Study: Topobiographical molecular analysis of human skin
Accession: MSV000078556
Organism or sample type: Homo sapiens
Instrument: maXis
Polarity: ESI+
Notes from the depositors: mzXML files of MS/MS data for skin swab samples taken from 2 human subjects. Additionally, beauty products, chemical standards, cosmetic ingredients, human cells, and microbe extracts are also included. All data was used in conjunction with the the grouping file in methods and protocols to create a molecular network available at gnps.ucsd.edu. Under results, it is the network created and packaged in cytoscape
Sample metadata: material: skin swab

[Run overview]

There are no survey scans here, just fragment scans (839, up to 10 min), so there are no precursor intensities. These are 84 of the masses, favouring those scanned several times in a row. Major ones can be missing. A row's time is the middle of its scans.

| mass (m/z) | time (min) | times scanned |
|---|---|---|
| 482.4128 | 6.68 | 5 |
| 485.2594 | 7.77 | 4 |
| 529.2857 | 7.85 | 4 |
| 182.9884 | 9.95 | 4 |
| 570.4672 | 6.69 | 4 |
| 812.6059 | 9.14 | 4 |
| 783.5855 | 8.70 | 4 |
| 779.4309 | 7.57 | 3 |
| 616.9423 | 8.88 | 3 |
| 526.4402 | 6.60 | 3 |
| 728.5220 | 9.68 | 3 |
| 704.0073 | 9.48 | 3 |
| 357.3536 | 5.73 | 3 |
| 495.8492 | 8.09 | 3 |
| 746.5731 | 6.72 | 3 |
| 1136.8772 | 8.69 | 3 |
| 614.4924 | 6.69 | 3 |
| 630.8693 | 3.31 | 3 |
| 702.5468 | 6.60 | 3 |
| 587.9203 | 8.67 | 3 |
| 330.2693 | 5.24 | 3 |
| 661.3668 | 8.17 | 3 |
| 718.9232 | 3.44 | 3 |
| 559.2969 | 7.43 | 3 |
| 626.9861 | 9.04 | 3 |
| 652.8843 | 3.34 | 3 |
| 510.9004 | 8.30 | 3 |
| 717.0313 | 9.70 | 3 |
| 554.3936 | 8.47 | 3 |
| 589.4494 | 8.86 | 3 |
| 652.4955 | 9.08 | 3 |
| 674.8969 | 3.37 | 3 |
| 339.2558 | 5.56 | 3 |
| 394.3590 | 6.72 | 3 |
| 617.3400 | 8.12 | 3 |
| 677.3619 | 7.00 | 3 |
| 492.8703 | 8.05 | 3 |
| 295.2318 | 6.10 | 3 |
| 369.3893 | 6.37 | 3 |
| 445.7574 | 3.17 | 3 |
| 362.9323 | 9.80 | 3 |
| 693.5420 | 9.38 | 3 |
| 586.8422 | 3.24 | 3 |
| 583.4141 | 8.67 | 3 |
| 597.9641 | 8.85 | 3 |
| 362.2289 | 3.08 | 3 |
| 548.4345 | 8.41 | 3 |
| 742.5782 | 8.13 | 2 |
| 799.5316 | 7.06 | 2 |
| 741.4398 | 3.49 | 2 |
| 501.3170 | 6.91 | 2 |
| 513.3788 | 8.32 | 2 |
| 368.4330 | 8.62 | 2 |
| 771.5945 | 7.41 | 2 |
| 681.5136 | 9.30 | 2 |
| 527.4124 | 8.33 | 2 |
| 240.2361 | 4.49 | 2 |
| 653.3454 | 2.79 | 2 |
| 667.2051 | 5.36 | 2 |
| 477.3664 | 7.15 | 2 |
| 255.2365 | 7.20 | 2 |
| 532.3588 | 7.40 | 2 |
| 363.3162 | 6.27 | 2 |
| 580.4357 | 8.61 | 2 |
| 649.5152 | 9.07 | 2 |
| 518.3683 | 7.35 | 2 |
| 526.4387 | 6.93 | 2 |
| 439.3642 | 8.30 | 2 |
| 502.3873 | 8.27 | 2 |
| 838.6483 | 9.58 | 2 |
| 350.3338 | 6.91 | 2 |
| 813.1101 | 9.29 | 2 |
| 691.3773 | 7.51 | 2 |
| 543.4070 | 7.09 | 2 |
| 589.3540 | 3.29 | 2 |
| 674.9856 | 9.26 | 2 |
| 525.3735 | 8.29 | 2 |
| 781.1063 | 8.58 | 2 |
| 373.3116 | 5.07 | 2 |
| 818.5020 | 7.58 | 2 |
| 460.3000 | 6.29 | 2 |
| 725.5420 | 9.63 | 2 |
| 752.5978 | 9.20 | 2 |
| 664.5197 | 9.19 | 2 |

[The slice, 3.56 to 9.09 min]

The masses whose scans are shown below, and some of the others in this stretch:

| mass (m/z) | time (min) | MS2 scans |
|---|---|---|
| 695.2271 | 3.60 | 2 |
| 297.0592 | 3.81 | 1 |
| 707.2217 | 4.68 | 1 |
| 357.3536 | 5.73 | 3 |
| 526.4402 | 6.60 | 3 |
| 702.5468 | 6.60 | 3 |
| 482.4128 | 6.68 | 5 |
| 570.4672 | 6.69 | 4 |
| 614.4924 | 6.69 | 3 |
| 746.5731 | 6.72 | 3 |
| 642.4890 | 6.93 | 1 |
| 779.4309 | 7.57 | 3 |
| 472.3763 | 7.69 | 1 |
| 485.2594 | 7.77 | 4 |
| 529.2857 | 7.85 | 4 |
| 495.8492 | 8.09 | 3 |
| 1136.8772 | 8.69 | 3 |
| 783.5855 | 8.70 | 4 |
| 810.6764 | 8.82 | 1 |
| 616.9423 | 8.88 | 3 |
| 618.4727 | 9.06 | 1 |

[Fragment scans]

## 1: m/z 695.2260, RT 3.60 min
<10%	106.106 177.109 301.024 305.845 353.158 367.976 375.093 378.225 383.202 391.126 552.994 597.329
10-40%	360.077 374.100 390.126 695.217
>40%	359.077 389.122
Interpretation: Ion formula probably C34H40NaO14+. This ion alone may not settle the call.

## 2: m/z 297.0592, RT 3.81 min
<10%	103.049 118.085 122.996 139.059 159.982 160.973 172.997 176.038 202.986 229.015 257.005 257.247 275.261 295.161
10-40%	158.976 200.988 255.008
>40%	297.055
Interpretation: Best structure, with high confidence: imazalil, C=CCOC(Cn1ccnc1)c1ccc(Cl)cc1Cl (C14H14Cl2N2O, [M+H]+).

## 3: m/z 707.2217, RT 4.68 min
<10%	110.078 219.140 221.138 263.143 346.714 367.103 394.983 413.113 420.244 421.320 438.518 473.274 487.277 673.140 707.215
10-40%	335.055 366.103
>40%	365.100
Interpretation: Ion formula probably C24H44NaO22+.
Fragment ions:
221.138 C10H21O5+
707.215 C24H44NaO22+ (precursor)

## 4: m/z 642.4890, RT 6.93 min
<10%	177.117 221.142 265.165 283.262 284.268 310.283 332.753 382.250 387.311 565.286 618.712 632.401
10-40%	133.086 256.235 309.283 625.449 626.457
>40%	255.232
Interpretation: Ion formula probably C33H69O11+. The selected precursor is its M+1 isotope peak.

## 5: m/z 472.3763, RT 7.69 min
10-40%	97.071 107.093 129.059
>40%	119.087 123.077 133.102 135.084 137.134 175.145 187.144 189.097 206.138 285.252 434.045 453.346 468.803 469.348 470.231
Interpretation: Ion formula probably C30H50NO3+. This ion alone may not settle the call.

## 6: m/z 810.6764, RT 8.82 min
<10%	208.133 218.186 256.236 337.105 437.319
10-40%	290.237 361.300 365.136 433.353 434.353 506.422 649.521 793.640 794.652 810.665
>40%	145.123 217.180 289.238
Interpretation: Ion formula probably C44H92NO11+.
Fragment ions:
145.123 C8H17O2+
208.133 C12H18NO2+
217.180 C12H25O3+
649.521 C36H73O9+
793.640 C44H89O11+ loss of NH3
810.665 C44H92NO11+ (precursor)

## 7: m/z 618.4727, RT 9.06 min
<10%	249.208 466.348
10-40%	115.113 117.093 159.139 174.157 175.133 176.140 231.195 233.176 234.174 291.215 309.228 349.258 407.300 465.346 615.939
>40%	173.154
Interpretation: Ion formula probably C34H66NO8+. The selected precursor is its M+2 isotope peak.

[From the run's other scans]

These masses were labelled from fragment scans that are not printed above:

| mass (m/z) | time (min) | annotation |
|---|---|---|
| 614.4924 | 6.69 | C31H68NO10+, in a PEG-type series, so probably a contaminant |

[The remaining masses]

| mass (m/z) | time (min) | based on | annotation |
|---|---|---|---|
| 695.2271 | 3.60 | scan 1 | tentatively C34H40NaO14+ |
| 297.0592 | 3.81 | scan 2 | likely imazalil, C14H14Cl2N2O [M+H]+ |
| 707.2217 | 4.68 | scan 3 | tentatively C24H44NaO22+ |
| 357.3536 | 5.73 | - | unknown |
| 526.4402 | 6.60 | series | likely an ethoxylated polymer, in a series 44.026 Da apart in neutral mass |
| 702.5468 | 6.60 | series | likely an ethoxylated polymer, in a series 44.026 Da apart in neutral mass |
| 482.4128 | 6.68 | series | likely an ethoxylated polymer, in a series 44.026 Da apart in neutral mass |
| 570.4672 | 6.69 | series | likely an ethoxylated polymer, in a series 44.026 Da apart in neutral mass |
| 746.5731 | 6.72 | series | likely an ethoxylated polymer, in a series 44.026 Da apart in neutral mass |
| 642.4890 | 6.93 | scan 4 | perhaps an isotope peak of C33H69O11+ |
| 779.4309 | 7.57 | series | likely an ethoxylated polymer, in a series 44.026 Da apart in neutral mass |
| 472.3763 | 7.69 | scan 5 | tentatively C30H50NO3+ |
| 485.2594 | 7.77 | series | likely an ethoxylated polymer, in a series 44.026 Da apart in neutral mass |
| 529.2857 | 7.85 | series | likely an ethoxylated polymer, in a series 44.026 Da apart in neutral mass |
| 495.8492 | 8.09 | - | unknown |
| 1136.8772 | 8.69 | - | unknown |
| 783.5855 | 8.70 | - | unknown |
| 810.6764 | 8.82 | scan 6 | tentatively C44H92NO11+ |
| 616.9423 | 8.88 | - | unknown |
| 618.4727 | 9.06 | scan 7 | perhaps an isotope peak of C34H66NO8+ |